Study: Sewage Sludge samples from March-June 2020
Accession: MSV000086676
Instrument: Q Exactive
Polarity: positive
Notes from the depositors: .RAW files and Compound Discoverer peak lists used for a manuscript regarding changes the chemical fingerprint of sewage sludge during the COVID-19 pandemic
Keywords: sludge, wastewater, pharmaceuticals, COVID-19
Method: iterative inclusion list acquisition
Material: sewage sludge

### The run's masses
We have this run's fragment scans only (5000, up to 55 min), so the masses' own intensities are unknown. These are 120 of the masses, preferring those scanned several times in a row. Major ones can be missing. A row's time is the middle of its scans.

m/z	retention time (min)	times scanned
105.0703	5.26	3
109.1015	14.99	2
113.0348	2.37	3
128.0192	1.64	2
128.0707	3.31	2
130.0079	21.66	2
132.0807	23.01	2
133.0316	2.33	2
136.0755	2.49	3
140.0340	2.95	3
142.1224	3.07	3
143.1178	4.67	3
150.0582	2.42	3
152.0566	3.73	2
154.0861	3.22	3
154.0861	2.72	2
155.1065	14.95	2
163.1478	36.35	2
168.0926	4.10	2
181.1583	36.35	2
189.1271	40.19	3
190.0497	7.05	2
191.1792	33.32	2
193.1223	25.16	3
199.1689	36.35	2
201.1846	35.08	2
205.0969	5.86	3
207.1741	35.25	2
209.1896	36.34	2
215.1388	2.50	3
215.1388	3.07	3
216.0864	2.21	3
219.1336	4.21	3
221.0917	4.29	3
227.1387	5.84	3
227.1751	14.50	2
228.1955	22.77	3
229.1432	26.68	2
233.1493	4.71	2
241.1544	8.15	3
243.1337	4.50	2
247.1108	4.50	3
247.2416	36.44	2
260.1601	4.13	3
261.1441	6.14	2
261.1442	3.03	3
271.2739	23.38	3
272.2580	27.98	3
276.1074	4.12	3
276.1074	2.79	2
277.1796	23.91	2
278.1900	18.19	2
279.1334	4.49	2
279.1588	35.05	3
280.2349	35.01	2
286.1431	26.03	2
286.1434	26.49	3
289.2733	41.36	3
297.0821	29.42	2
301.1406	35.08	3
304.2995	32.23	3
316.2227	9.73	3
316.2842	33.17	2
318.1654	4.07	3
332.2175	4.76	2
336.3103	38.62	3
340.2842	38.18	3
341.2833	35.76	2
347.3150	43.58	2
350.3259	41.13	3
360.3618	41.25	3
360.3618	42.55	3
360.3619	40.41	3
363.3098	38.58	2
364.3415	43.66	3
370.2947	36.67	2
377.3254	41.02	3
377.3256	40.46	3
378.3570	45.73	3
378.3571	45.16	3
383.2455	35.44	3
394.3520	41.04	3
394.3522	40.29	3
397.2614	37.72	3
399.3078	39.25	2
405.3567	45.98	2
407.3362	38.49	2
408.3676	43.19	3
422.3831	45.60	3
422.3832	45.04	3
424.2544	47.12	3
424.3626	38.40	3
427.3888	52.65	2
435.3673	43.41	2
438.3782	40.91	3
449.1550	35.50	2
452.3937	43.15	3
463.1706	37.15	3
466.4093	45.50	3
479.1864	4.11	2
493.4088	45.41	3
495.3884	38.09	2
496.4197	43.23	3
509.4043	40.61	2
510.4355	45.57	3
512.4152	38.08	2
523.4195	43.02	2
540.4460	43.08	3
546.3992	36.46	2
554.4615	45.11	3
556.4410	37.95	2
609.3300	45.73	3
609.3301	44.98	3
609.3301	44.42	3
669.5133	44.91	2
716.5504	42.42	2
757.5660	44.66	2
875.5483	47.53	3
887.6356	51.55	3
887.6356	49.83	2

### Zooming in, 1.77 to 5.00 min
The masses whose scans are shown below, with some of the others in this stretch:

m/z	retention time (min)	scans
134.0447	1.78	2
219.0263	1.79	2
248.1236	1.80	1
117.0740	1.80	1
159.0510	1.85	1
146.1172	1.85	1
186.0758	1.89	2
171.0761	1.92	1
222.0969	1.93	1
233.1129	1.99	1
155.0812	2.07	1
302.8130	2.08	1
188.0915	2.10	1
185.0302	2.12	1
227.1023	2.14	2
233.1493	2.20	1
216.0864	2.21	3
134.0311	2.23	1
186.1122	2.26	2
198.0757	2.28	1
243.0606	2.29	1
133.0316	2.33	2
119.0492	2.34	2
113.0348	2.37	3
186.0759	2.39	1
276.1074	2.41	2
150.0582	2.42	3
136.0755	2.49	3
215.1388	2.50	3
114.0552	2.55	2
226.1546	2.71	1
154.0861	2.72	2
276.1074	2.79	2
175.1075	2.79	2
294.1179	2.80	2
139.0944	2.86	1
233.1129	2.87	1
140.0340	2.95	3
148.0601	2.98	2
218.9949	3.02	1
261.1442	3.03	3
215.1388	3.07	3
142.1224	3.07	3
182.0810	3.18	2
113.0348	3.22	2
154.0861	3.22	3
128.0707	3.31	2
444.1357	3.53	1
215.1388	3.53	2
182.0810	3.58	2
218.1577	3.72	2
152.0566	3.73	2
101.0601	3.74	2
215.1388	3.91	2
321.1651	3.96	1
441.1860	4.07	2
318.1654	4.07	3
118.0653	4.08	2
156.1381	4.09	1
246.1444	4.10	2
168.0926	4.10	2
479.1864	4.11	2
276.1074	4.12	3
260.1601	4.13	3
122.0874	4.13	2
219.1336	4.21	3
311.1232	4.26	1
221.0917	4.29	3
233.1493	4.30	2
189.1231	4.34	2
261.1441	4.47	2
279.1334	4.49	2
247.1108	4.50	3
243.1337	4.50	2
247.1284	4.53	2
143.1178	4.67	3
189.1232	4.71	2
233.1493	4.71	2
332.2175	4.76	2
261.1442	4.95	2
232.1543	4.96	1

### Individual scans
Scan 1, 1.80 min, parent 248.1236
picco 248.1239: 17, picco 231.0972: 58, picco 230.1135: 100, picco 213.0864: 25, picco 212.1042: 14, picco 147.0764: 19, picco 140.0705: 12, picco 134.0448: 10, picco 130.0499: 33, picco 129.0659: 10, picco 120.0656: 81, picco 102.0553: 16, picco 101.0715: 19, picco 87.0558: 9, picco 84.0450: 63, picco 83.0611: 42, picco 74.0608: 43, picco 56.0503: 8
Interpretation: Mass differences fit NH3 to 231.0972, H2O to 230.1135, H2O + NH3 to 213.0864, 2 H2O to 212.1042. Peaks explained: 230.1135 C9H16N3O4+, 120.0656 C4H10NO3+. Tentatively Glutaminyl-threonine, CC(O)C(NC(=O)C(N)CCC(N)=O)C(=O)O or a related isomer (C9H17N3O5, [M+H]+). Confidence 0.58. Class: Carboxylic acids and derivatives.

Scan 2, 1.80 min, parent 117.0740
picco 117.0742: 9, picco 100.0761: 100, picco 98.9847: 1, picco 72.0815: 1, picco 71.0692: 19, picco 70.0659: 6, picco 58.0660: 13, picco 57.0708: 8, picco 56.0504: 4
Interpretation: Mass differences fit CH2O2 to 71.0692. No confident formula. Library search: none.

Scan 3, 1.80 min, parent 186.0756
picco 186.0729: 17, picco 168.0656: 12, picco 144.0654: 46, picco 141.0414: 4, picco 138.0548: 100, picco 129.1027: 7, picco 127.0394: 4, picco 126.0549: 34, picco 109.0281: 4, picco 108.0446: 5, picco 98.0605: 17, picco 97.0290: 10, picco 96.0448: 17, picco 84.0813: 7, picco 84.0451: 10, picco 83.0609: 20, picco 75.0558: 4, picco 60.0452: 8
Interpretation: Peaks explained: 144.0654 C6H10NO3+, 138.0548 C7H8NO2+, 126.0549 C6H8NO2+. Ion formula C8H12NO4+; adduct and structure open. Confidence 1.00. Class: Organooxygen compounds.

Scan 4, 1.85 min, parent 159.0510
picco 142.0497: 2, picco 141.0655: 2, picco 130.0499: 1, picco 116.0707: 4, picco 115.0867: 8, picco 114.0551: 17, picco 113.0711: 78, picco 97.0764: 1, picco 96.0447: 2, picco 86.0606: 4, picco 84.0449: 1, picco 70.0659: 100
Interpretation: Likely formula C4H6N4O3 ([M+H]+, ion C4H7N4O3+). Some main peaks are unassigned, so the spectrum may be mixed.

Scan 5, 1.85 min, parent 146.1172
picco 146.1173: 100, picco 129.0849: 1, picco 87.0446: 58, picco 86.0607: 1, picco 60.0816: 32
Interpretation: Ion formula C7H16NO2+; adduct and structure open. Confidence 1.00.

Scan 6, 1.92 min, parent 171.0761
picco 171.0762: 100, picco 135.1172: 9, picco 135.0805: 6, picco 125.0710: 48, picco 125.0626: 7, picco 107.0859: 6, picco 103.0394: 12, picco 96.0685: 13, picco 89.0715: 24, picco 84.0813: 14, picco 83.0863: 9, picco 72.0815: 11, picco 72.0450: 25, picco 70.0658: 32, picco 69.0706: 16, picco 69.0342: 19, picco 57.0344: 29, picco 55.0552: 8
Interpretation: Peaks explained: 125.0710 C6H9N2O+, 89.0715 C3H9N2O+, 72.0450 C3H6NO+, 70.0658 C4H8N+, 69.0342 C4H5O+, 57.0344 C3H5O+. Ion formula C7H11N2O3+; adduct and structure open. Confidence 0.98.

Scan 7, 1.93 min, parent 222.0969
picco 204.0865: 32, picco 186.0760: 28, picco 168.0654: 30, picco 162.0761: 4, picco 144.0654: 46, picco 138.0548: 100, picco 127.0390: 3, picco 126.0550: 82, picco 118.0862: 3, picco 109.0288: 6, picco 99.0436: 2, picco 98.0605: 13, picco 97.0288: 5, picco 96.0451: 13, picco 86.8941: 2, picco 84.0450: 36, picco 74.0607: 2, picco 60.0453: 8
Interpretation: Fragment formulas: 144.0654 C6H10NO3+, 138.0548 C7H8NO2+, 126.0550 C6H8NO2+. Neutral formula C8H15NO6 ([M+H]+); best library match N-acetylglucosamine, SMILES CC(O)=NC1C(O)OC(CO)C(O)C1O. Alternative with the same formula: N-Acetyl-D-Mannosamine (CC(O)=NC(C=O)C(O)C(O)C(O)CO). Belongs to Organic oxygen compounds / Organooxygen compounds.

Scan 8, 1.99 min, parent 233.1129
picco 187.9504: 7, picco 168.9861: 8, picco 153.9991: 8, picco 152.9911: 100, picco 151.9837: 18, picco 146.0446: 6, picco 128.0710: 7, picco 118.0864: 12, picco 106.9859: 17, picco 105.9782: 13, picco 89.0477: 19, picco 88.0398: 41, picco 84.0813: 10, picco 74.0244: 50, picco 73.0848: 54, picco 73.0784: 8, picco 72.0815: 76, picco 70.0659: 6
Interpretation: Assigned product ions: 118.0864 C5H12NO2+, 105.9782 CNO5+, 88.0398 C3H6NO2+, 84.0813 C5H10N+, 74.0244 C2H4NO2+, 72.0815 C4H10N+. Ion formula probably C9H17N2O5+. Confidence 0.54. Class: Carboxylic acids and derivatives.

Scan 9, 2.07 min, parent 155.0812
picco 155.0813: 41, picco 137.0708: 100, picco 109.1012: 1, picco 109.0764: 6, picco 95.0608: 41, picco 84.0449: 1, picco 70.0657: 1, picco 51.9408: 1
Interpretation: Assigned ions: 137.0708 C7H9N2O+, 109.0764 C6H9N2+, 95.0608 C5H7N2+. Likely formula C7H10N2O2 ([M+H]+, ion C7H11N2O2+). Confidence 0.97.

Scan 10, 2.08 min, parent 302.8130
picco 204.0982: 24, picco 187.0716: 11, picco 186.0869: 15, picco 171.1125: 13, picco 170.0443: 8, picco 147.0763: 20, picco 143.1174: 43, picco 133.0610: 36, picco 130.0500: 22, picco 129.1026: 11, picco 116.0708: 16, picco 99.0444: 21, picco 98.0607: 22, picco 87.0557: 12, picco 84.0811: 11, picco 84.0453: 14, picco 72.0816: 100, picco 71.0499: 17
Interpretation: By mass alone: 99.0444 C5H7O2+, 98.0607 C5H8NO+, 87.0557 C3H7N2O+, 84.0811 C5H10N+. No confident formula. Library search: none.

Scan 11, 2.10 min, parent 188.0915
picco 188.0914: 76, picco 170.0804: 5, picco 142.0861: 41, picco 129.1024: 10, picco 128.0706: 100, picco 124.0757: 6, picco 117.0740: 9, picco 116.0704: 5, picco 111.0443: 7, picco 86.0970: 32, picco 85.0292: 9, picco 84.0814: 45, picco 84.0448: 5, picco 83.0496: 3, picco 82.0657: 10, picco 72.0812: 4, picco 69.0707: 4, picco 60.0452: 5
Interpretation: Assigned ions: 142.0861 C7H12NO2+, 128.0706 C6H10NO2+, 86.0970 C5H12N+, 85.0292 C4H5O2+, 84.0814 C5H10N+, 82.0657 C5H8N+. Ion formula C8H14NO4+; adduct and structure open. Confidence 1.00.

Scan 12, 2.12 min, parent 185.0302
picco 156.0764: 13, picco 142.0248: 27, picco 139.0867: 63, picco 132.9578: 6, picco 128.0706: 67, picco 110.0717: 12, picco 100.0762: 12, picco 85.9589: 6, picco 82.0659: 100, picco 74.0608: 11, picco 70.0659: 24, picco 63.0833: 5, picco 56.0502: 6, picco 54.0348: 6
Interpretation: Mass differences fit HNCO to 142.0248. No confident formula. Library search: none.

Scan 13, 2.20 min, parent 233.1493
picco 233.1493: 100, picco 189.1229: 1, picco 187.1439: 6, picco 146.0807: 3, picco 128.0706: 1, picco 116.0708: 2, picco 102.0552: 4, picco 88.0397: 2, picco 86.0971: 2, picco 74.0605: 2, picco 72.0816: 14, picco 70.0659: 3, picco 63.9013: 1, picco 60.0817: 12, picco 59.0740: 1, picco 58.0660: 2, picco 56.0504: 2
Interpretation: Assigned product ions: 72.0816 C4H10N+, 60.0817 C3H10N+. Ion formula C10H21N2O4+; adduct and structure open. Confidence 1.00. Class: Carboxylic acids and derivatives.

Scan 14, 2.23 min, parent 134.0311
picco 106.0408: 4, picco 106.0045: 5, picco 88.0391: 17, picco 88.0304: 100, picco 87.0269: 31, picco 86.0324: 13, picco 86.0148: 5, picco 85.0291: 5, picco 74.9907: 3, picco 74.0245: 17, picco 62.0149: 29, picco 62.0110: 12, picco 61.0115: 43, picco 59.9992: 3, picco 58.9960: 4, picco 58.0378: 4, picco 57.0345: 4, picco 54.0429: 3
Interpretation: By mass alone: 88.0391 C3H6NO2+. No confident formula. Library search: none.

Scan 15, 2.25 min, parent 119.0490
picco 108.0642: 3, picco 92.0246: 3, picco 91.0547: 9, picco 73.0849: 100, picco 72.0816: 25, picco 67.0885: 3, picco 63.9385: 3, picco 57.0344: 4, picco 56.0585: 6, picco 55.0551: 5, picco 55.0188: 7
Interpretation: Ion formula C8H7O+; adduct and structure open. A better scan would help confirm this. Some main peaks are unassigned, so the spectrum may be mixed.

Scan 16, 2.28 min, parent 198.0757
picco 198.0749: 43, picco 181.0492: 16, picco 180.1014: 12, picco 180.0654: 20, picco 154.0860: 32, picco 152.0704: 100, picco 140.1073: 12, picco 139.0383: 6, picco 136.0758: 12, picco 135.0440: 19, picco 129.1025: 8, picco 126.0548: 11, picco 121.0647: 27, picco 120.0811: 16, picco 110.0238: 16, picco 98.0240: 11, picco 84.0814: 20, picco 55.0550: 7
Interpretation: Fragment formulas: 154.0860 C8H12NO2+, 152.0704 C8H10NO2+, 121.0647 C8H9O+. Ion formula C9H12NO4+; adduct and structure open. Confidence 0.99.

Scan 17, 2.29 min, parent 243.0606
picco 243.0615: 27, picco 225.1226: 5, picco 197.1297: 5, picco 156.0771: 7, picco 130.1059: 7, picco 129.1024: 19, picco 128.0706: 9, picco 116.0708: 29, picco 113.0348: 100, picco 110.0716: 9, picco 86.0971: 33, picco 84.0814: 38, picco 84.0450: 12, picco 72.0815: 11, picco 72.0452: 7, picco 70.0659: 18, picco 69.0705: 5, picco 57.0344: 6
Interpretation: Ion formula C9H11N2O6+; adduct and structure open. A better scan would help confirm this.

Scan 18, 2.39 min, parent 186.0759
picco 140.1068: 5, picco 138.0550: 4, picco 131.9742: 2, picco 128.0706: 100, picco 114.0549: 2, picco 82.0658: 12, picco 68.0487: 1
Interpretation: Ion formula C8H12NO4+; adduct and structure open. Confidence 1.00.

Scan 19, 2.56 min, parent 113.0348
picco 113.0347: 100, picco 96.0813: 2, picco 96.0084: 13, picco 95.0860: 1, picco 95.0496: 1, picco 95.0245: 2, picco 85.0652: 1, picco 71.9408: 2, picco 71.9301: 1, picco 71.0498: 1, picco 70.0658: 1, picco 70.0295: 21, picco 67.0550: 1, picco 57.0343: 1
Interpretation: Assigned product ions: 96.0084 C4H2NO2+, 95.0245 C4H3N2O+, 70.0295 C3H4NO+. Uracil, C4H4N2O2, [M+H]+, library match (level 2). SMILES O=c1cc[nH]c(=O)[nH]1. Belongs to Diazines.

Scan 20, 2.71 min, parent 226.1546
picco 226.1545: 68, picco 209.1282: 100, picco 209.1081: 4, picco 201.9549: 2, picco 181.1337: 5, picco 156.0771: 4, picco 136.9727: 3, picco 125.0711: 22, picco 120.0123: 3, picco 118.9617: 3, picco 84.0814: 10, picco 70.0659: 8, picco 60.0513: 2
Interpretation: Fragment formulas: 209.1282 C11H17N2O2+, 181.1337 C10H17N2O+, 125.0711 C6H9N2O+, 84.0814 C5H10N+, 70.0659 C4H8N+. Likely formula C11H19N3O2 ([M+H]+, ion C11H20N3O2+). Confidence 0.96. Class: Carboxylic acids and derivatives.
Ranked candidates for C11H19N3O2 [M+H]+: NCCCCC1NC(=O)C2CCCN2C1=O 0.40; none of these 0.60

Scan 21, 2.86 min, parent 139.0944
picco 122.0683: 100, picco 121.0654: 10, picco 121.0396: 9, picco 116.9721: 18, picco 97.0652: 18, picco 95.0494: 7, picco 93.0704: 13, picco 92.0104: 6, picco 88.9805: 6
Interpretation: Mass differences fit NH3 to 122.0683. Ion formula C8H12NO+; adduct and structure open. What was isolated is the M+1 isotope of that ion.

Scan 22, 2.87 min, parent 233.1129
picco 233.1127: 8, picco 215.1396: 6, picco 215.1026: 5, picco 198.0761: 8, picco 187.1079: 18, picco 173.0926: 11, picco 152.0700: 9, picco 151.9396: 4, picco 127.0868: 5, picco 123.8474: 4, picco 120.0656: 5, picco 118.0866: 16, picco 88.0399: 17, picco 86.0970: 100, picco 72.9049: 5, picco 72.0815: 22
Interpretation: Fragments: 187.1079 C8H15N2O3+, 173.0926 C7H13N2O3+, 118.0866 C5H12NO2+, 88.0399 C3H6NO2+, 86.0970 C5H12N+, 72.0815 C4H10N+. Likely formula C9H16N2O5 ([M+H]+, ion C9H17N2O5+). Confidence 0.98. Class: Carboxylic acids and derivatives.
Ranked candidates for C9H16N2O5 [M+H]+: Aspartyl-Valine, CC(C)C(NC(=O)C(N)CC(=O)O)C(=O)O 0.18; none of these 0.82

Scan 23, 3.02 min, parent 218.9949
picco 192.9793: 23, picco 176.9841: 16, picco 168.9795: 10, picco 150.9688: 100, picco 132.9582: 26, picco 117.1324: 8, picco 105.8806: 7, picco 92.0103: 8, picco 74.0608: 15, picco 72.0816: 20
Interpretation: Likely inorganic or metal-containing ion. Confidence 0.80.

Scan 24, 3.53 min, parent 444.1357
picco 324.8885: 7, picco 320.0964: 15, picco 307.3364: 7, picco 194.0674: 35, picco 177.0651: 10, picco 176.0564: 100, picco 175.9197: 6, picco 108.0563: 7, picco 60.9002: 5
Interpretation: By mass alone: 108.0563 C5H6N3+. Formula candidates: C16H22N5O10+, score 0.38. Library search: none.

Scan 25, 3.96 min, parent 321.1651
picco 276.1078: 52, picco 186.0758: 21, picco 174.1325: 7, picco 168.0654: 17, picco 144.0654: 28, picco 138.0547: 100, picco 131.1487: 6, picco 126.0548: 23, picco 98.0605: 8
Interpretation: Peaks explained: 276.1078 C11H18NO7+, 186.0758 C8H12NO4+, 168.0654 C8H10NO3+, 144.0654 C6H10NO3+, 138.0547 C7H8NO2+, 126.0548 C6H8NO2+. Ion formula C13H25N2O7+; adduct and structure open. Confidence 1.00. Class: Organooxygen compounds.

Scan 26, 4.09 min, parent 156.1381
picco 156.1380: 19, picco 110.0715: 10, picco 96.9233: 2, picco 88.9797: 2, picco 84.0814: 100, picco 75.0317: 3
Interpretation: Likely formula C9H17NO ([M+H]+, ion C9H18NO+). Confidence 0.90.

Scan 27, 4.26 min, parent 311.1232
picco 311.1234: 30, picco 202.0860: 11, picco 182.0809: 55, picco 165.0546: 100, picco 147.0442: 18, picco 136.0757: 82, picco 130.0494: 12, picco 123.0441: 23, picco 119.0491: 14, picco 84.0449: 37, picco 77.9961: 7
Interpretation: Fragment formulas: 182.0809 C9H12NO3+, 165.0546 C9H9O3+, 136.0757 C8H10NO+. [M+H]+ of Glutamyltyrosine (C14H18N2O6); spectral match. NC(CCC(O)=NC(Cc1ccc(O)cc1)C(=O)O)C(=O)O Regioisomers cannot be ruled out by MS2. (Carboxylic acids and derivatives)

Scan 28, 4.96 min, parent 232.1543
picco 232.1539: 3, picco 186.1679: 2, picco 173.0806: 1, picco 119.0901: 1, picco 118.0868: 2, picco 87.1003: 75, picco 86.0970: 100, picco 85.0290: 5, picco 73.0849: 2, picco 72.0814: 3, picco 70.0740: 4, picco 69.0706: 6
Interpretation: Peaks explained: 86.0970 C5H12N+, 85.0290 C4H5O2+, 69.0706 C5H9+. Ion formula C11H22NO4+; adduct and structure open. Confidence 1.00.

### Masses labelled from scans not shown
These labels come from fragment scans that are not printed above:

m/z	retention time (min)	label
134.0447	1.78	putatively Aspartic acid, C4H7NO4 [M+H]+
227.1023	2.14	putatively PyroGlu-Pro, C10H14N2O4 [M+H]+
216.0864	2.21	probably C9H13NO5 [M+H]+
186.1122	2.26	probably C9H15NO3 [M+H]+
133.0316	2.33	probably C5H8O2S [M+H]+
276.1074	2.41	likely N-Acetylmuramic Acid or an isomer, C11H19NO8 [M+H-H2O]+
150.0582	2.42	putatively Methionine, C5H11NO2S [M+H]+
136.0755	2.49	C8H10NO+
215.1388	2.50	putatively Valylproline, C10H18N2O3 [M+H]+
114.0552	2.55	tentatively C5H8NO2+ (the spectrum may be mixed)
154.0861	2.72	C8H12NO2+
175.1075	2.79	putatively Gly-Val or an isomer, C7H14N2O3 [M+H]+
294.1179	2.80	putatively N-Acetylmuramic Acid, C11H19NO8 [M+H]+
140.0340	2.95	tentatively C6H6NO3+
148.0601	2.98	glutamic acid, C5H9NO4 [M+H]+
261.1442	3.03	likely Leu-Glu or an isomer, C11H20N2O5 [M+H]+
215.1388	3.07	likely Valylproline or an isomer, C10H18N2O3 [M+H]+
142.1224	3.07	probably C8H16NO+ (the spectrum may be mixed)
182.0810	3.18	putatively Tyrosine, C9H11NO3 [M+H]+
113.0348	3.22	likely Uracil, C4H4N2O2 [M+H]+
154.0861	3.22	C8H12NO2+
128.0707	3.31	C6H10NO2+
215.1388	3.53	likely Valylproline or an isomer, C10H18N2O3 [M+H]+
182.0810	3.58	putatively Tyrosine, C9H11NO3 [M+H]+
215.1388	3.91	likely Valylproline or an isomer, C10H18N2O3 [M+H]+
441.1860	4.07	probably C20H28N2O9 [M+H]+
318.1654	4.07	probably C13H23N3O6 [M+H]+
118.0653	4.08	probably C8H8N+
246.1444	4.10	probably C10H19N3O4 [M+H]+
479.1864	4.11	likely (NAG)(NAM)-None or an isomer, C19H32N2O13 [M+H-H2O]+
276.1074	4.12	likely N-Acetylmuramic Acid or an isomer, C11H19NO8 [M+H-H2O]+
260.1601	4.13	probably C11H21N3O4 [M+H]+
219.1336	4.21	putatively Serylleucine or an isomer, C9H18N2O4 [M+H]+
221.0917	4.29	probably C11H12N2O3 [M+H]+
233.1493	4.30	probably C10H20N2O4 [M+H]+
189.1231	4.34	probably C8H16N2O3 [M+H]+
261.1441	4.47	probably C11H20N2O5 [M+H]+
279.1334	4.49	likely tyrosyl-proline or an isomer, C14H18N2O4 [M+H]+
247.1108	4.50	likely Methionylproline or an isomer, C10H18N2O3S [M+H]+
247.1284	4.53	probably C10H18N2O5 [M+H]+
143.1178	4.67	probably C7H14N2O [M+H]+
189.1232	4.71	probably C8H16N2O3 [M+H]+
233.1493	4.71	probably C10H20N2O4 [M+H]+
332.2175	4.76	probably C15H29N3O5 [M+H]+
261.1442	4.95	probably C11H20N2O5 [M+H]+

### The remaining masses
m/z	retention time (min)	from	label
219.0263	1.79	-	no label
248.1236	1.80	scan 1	tentatively Glutaminyl-threonine or an isomer, C9H17N3O5 [M+H]+
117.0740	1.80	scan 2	no label
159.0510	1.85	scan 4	probably C4H6N4O3 [M+H]+ (the spectrum may be mixed)
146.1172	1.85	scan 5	C7H16NO2+
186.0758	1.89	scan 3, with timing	probably [M+H-2H2O]+ of the molecule that gives 222.0969 (putatively N-acetylglucosamine or an isomer)
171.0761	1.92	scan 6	C7H11N2O3+
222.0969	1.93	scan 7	putatively N-acetylglucosamine or an isomer, C8H15NO6 [M+H]+
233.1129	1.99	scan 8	tentatively C9H17N2O5+
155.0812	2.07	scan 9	probably C7H10N2O2 [M+H]+
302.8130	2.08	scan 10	no label
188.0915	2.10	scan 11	C8H14NO4+
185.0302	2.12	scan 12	no label
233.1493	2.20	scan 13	C10H21N2O4+
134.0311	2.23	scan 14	no label
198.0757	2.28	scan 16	C9H12NO4+
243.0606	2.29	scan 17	probably C9H11N2O6+
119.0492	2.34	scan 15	probably C8H7O+ (the spectrum may be mixed)
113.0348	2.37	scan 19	putatively Uracil, C4H4N2O2 [M+H]+
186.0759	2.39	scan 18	C8H12NO4+
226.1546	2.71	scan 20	probably C11H19N3O2 [M+H]+
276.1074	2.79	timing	probably [M+H-H2O]+ of the molecule that gives 294.1179 (putatively N-Acetylmuramic Acid)
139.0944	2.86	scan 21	perhaps an isotope peak of C8H12NO+
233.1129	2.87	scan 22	probably C9H16N2O5 [M+H]+
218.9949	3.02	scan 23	probably an inorganic or metal-containing ion
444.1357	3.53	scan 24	no label
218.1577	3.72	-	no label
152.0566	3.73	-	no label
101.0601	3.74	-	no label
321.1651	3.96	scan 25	C13H25N2O7+
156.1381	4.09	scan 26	probably C9H17NO [M+H]+
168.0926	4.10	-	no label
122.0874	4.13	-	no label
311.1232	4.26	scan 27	putatively Glutamyltyrosine, C14H18N2O6 [M+H]+
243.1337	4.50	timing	probably [M+H-H2O]+ of the molecule that gives 261.1441 (C11H20N2O5)
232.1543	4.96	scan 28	C11H22NO4+

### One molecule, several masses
- At 1.93 min, 2 masses probably come from one molecule, putatively N-acetylglucosamine or an isomer (C8H15NO6): 222.0969 [M+H]+ and 186.0758 [M+H-2H2O]+.
- At 2.80 min, 2 masses probably come from one molecule, putatively N-Acetylmuramic Acid (C11H19NO8): 294.1179 [M+H]+ and 276.1074 [M+H-H2O]+.
- At 4.47 min, 2 masses probably come from one molecule, C11H20N2O5: 261.1441 [M+H]+ and 243.1337 [M+H-H2O]+.